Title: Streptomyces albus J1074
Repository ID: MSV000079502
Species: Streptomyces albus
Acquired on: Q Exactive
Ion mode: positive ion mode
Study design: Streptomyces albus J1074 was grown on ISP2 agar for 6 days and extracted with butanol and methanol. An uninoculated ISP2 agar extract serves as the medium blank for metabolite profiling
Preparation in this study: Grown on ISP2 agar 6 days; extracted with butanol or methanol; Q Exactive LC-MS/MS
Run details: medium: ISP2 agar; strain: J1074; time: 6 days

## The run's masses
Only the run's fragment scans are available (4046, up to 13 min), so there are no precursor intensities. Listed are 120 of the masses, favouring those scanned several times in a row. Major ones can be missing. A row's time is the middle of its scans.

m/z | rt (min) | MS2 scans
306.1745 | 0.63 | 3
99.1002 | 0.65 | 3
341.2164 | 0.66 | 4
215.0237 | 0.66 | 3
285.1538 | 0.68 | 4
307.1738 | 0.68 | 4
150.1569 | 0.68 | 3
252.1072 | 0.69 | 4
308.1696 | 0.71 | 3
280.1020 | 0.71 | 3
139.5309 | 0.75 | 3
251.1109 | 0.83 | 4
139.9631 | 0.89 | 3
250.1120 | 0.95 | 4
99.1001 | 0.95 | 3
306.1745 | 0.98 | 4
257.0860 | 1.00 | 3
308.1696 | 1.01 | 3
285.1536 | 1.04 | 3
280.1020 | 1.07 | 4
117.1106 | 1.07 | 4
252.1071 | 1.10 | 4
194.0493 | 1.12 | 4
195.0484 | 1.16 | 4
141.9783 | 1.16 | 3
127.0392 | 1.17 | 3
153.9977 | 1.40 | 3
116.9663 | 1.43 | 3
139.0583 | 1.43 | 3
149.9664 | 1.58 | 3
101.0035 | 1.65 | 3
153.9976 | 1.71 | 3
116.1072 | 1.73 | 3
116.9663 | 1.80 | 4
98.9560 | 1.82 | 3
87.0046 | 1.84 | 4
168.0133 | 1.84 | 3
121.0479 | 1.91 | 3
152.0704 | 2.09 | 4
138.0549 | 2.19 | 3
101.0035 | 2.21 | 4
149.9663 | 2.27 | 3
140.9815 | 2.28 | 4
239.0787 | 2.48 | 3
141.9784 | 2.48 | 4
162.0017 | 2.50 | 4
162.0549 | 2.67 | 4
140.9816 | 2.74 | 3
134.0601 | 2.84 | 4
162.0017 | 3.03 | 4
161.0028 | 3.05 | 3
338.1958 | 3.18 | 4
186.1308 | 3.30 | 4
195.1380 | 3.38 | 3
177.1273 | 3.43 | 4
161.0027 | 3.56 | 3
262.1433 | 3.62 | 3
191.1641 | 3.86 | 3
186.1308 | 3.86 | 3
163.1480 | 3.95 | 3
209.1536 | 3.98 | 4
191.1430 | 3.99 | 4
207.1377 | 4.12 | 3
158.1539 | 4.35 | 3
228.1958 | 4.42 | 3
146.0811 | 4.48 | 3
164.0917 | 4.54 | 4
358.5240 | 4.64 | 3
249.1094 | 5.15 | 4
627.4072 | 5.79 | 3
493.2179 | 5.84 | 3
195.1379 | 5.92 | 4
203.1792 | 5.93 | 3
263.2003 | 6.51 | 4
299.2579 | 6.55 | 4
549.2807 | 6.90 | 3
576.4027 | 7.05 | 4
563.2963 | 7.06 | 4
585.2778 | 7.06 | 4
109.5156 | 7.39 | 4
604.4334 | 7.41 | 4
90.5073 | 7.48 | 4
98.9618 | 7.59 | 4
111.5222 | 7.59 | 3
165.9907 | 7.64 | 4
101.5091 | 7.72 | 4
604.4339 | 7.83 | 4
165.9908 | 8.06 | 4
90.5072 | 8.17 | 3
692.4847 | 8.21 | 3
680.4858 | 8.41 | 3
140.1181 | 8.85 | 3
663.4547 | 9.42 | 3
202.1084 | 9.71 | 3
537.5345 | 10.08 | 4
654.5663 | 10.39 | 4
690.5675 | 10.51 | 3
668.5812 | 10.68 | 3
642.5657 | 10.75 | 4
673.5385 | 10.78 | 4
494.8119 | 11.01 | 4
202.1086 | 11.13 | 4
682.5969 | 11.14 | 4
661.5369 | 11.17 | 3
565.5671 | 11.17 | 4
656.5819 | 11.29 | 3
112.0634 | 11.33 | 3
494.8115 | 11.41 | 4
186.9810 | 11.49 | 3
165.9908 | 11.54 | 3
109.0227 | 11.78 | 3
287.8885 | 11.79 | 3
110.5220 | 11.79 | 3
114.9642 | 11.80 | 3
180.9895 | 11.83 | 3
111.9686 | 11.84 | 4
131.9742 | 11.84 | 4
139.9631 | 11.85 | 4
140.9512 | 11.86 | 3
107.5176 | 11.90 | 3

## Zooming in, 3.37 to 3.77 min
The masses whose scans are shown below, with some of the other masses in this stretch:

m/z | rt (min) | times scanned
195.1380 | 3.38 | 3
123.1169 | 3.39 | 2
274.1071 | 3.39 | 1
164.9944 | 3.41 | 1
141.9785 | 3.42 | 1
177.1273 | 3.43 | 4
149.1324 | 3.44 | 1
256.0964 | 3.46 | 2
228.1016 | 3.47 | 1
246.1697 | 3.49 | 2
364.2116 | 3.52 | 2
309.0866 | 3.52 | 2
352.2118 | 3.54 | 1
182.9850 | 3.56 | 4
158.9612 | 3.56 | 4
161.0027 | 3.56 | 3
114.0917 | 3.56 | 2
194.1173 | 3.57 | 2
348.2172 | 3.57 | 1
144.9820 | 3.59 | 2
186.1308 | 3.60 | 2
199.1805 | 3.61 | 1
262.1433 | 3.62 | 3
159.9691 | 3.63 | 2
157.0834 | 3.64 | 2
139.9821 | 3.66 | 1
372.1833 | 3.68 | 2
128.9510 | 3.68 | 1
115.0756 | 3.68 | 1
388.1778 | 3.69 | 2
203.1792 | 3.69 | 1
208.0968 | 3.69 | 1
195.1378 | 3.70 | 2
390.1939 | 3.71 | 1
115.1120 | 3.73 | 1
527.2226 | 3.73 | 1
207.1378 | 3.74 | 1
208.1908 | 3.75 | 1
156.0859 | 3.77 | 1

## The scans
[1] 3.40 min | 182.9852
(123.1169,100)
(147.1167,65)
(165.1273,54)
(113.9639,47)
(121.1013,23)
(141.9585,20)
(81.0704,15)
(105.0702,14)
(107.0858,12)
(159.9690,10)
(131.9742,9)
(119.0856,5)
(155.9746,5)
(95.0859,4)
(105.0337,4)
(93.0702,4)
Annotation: Likely inorganic or metal-containing ion. A better scan would help confirm this. (p = 0.78)

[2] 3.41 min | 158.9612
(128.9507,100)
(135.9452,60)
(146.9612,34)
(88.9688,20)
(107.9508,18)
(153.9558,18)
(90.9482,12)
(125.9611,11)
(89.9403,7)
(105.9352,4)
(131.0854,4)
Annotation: Likely inorganic or metal-containing ion. (p = 0.80)

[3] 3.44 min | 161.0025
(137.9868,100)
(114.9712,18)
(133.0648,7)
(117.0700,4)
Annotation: Likely inorganic or metal-containing ion. (p = 0.80)

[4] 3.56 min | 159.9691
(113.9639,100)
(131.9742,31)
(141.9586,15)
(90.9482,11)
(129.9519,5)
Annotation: Likely inorganic or metal-containing ion. (p = 0.80)

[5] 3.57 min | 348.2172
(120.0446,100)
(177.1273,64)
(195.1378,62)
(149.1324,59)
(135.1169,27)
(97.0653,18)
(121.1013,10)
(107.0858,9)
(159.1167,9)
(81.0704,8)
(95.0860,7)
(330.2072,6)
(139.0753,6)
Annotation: C20H30NO4+; most likely C20H29NO4 as [M+H]+. No structure assigned. (p = 0.93).
Peaks:
  330.2072 C20H28NO3+ (H2O lost)
  195.1378 C12H19O2+ (C8H11NO2 lost)
  177.1273 C12H17O+ (C8H13NO3 lost)
  159.1167 C12H15+ (C8H15NO4 lost)
  149.1324 C11H17+ (C9H13NO4 lost)
  139.0753 C8H11O2+
  135.1169 C10H15+
  121.1013 C9H13+
  120.0446 C7H6NO+
  107.0858 C8H11+
  97.0653 C6H9O+
  95.0860 C7H11+
  81.0704 C6H9+

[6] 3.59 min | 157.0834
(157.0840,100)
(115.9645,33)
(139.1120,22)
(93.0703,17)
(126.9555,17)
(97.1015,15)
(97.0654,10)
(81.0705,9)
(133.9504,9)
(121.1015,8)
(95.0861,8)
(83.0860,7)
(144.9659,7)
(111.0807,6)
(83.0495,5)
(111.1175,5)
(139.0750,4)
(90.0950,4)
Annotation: Fragments with one fitting formula: 83.0495 C5H7O+.

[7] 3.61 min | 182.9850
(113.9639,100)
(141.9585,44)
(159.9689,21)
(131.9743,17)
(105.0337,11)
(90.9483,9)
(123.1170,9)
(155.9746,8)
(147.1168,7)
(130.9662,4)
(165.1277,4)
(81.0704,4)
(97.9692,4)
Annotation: Likely inorganic or metal-containing ion. (p = 0.80)

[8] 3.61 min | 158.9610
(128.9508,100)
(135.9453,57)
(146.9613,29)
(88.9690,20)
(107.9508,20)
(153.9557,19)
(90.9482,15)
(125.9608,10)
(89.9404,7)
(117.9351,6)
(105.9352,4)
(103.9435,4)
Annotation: Likely inorganic or metal-containing ion. (p = 0.80)

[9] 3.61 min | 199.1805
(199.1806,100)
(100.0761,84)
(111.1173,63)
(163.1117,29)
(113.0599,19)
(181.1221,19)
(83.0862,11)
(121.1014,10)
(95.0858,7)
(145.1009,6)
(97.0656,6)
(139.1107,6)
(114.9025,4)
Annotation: Ion formula probably C11H23N2O+. This spectrum alone may not be enough to confirm it. (p = 0.75).
Ranked candidates for C11H22N2O [M+H]+:
  16% Cycluron, CN(C)C(=O)NC1CCCCCCC1
  84% other
Peaks:
  199.1806 C11H23N2O+ (precursor)
  121.1014 C9H13+
  111.1173 C8H15+ (C3H8N2O lost)
  100.0761 C5H10NO+ (C6H13N lost)
  97.0656 C6H9O+ (C5H14N2 lost)
  95.0858 C7H11+ (C4H12N2O lost)
  83.0862 C6H11+ (C5H12N2O lost)

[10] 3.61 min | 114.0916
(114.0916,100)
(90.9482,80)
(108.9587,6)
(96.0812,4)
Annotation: Ion formula C6H12NO+; adduct and structure open.

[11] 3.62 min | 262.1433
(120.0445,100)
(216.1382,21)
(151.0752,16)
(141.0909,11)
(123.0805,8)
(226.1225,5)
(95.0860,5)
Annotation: C15H20NO3+; most likely C15H19NO3 as [M+H]+. No structure assigned. (p = 0.98).
Ranked candidates for C15H19NO3 [M+H]+:
  40% 7-(4-aminophenyl)-2,4-dimethyl-7-oxo-hept-5-enoic acid, CC(C=CC(=O)c1ccc(N)cc1)CC(C)C(=O)O
  6% CC(C=CC(=O)O)CC(C)C(=O)c1ccc(N)cc1 (in silico)
  54% other
Peaks:
  226.1225 C15H16NO+ (2 H2O lost)
  216.1382 C14H18NO+ (CH2O2 lost)
  151.0752 C9H11O2+ (C6H9NO lost)
  141.0909 C8H13O2+ (C7H7NO lost)
  123.0805 C8H11O+ (C7H9NO2 lost)
  120.0445 C7H6NO+ (C8H14O2 lost)
  95.0860 C7H11+ (C8H9NO3 lost)

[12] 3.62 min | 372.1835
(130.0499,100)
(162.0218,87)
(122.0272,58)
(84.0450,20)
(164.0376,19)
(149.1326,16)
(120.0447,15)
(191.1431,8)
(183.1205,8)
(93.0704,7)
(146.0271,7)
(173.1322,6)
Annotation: C18H30NO5S+; most likely C18H29NO5S as [M+H]+. No structure assigned. (p = 0.79). Class: Carboxylic acids and derivatives.
Peaks:
  191.1431 C13H19O+ (C5H11NO4S lost)
  183.1205 C11H19S+ (C7H11NO5 lost)
  173.1322 C13H17+ (C5H13NO5S lost)
  164.0376 C5H10NO3S+
  162.0218 C5H8NO3S+
  149.1326 C11H17+
  146.0271 C5H8NO2S+
  130.0499 C5H8NO3+
  122.0272 C3H8NO2S+
  120.0447 C7H6NO+
  93.0704 C7H9+
  84.0450 C4H6NO+

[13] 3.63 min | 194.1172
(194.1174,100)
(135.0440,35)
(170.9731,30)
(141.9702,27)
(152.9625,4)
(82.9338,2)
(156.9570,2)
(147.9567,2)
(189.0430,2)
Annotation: Ion formula probably C11H16NO2+. A better scan would help confirm this.

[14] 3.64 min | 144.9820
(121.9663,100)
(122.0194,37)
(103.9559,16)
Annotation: Likely inorganic or metal-containing ion. (p = 0.80)

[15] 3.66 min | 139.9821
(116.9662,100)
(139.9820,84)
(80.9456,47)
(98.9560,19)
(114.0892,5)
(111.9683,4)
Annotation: Likely inorganic or metal-containing ion. (p = 0.80)

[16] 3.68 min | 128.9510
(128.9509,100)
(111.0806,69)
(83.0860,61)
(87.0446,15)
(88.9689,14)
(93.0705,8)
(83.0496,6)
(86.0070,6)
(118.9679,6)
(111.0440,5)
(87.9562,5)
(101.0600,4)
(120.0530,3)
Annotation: No confident match or formula.

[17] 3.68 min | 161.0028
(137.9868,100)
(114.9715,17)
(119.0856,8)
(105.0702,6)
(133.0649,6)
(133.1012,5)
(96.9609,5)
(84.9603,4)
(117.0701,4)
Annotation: Likely inorganic or metal-containing ion. (p = 0.80)

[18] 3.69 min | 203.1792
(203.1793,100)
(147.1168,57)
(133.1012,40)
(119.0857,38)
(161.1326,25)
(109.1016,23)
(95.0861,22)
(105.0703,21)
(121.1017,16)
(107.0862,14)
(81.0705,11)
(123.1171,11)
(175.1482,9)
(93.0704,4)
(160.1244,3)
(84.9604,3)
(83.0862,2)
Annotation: Ion formula C15H23+; adduct and structure open. (p = 1.00).
Peaks:
  203.1793 C15H23+ (precursor)
  175.1482 C13H19+ (C2H4 lost)
  161.1326 C12H17+ (C3H6 lost)
  147.1168 C11H15+ (C4H8 lost)
  133.1012 C10H13+ (C5H10 lost)
  123.1171 C9H15+ (C6H8 lost)
  121.1017 C9H13+ (C6H10 lost)
  119.0857 C9H11+ (C6H12 lost)
  109.1016 C8H13+ (C7H10 lost)
  107.0862 C8H11+ (C7H12 lost)
  105.0703 C8H9+ (C7H14 lost)
  95.0861 C7H11+ (C8H12 lost)
  93.0704 C7H9+ (C8H14 lost)
  83.0862 C6H11+ (C9H12 lost)
  81.0705 C6H9+ (C9H14 lost)

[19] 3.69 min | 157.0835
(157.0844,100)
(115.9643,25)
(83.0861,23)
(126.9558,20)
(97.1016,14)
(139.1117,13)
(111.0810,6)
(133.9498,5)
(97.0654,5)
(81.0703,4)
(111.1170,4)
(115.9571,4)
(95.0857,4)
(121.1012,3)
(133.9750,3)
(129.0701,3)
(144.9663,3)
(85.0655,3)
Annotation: Fragments with one fitting formula: 85.0655 C5H9O+.

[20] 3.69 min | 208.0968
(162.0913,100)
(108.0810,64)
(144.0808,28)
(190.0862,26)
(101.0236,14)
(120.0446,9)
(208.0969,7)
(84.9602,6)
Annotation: C11H14NO3+; most likely C11H13NO3 as [M+H]+. No structure assigned. (p = 0.97).
Ranked candidates for C11H13NO3 [M+H]+:
  14% 3-[N-(4-methylphenyl)carbamoyl]propanoic acid, Cc1ccc(NC(=O)CCC(=O)O)cc1
  86% other
Peaks:
  208.0969 C11H14NO3+ (precursor)
  190.0862 C11H12NO2+ (H2O lost)
  162.0913 C10H12NO+ (CH2O2 lost)
  144.0808 C10H10N+ (CH2O2 + H2O lost)
  120.0446 C7H6NO+ (C4H8O2 lost)
  108.0810 C7H10N+ (C4H4O3 lost)
  101.0236 C4H5O3+ (C7H9N lost)

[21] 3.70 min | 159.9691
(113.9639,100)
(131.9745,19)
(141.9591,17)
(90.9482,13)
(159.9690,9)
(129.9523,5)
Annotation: Likely inorganic or metal-containing ion. (p = 0.80)

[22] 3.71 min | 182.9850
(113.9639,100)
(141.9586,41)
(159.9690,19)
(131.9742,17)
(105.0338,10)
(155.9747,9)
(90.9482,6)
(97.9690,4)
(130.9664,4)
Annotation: Likely inorganic or metal-containing ion. (p = 0.80)

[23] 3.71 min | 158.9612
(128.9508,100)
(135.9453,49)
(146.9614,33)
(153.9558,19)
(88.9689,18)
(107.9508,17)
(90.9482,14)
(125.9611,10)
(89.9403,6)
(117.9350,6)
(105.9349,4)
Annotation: Likely inorganic or metal-containing ion. (p = 0.80)

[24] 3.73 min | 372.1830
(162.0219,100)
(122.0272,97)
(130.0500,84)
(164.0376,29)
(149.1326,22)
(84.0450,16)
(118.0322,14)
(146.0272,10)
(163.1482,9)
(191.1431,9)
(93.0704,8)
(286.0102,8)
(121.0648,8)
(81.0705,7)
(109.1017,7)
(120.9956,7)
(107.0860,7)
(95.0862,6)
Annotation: C18H30NO5S+; most likely C18H29NO5S as [M+H]+. No structure assigned. (p = 0.79).
Peaks:
  191.1431 C13H19O+ (C5H11NO4S lost)
  164.0376 C5H10NO3S+
  163.1482 C12H19+
  162.0219 C5H8NO3S+
  149.1326 C11H17+
  146.0272 C5H8NO2S+
  130.0500 C5H8NO3+
  122.0272 C3H8NO2S+
  121.0648 C8H9O+
  120.9956 C3H5O3S+
  118.0322 C4H8NOS+
  109.1017 C8H13+
  107.0860 C8H11+
  95.0862 C7H11+
  93.0704 C7H9+
  84.0450 C4H6NO+
  81.0705 C6H9+

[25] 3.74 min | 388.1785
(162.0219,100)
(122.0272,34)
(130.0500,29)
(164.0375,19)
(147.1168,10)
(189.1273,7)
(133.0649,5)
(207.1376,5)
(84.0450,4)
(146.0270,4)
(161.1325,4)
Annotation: Ion formula C18H30NO6S+; adduct and structure open. (p = 1.00).
Peaks:
  207.1376 C13H19O2+ (C5H11NO4S lost)
  189.1273 C13H17O+ (C5H13NO5S lost)
  164.0375 C5H10NO3S+
  162.0219 C5H8NO3S+
  161.1325 C12H17+
  147.1168 C11H15+
  146.0270 C5H8NO2S+
  133.0649 C9H9O+
  130.0500 C5H8NO3+
  122.0272 C3H8NO2S+
  84.0450 C4H6NO+

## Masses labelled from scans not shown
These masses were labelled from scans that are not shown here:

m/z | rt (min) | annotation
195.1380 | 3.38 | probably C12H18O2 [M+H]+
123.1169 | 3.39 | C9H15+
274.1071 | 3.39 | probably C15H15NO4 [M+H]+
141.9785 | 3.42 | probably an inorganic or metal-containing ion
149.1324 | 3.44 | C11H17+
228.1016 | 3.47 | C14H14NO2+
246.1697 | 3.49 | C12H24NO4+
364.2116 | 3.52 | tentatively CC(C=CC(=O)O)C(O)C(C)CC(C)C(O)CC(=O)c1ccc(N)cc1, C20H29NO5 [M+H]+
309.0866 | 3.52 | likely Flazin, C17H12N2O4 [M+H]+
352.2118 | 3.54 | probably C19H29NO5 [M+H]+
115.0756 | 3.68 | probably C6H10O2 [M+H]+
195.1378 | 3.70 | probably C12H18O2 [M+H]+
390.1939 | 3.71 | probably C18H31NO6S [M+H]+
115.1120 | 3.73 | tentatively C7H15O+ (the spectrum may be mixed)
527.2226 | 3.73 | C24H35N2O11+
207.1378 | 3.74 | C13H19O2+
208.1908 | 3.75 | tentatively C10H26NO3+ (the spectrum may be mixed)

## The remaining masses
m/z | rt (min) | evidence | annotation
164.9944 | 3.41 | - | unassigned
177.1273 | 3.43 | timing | probably [M+H-H2O]+ of the molecule that gives 195.1380 (C12H18O2)
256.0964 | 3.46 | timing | probably [M+H-H2O]+ of the molecule that gives 274.1071 (C15H15NO4)
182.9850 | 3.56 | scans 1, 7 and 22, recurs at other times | probably an inorganic or metal-containing ion (perhaps background, or a peak's tail)
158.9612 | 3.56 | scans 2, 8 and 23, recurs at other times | probably an inorganic or metal-containing ion (perhaps background, or a peak's tail)
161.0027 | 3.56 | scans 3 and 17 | probably an inorganic or metal-containing ion
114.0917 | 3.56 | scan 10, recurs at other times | probably C6H12NO+ (perhaps background, or a peak's tail)
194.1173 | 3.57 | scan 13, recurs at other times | tentatively C11H16NO2+ (perhaps background, or a peak's tail)
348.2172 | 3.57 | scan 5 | probably C20H29NO4 [M+H]+
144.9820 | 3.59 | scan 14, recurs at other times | probably an inorganic or metal-containing ion (perhaps background, or a peak's tail)
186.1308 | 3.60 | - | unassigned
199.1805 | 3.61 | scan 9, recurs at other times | tentatively C11H23N2O+ (perhaps background, or a peak's tail)
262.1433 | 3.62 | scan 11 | probably C15H19NO3 [M+H]+
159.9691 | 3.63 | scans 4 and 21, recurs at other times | probably an inorganic or metal-containing ion (perhaps background, or a peak's tail)
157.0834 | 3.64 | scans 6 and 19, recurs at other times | unassigned (perhaps background, or a peak's tail)
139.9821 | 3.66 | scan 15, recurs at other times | probably an inorganic or metal-containing ion (perhaps background, or a peak's tail)
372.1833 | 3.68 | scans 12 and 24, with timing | probably [M+H-H2O]+ of the molecule that gives 390.1939 (C18H31NO6S)
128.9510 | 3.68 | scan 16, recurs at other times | unassigned (perhaps background, or a peak's tail)
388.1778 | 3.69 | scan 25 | C18H30NO6S+
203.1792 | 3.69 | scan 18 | C15H23+
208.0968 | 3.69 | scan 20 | probably C11H13NO3 [M+H]+
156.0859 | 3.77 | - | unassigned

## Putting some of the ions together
- At 3.38 min, 2 masses probably come from one molecule, C12H18O2: 195.1380 [M+H]+ and 177.1273 [M+H-H2O]+.
- At 3.39 min, 2 masses probably come from one molecule, C15H15NO4: 274.1071 [M+H]+ and 256.0964 [M+H-H2O]+.
- At 3.71 min, 2 masses probably come from one molecule, C18H31NO6S: 390.1939 [M+H]+ and 372.1833 [M+H-H2O]+.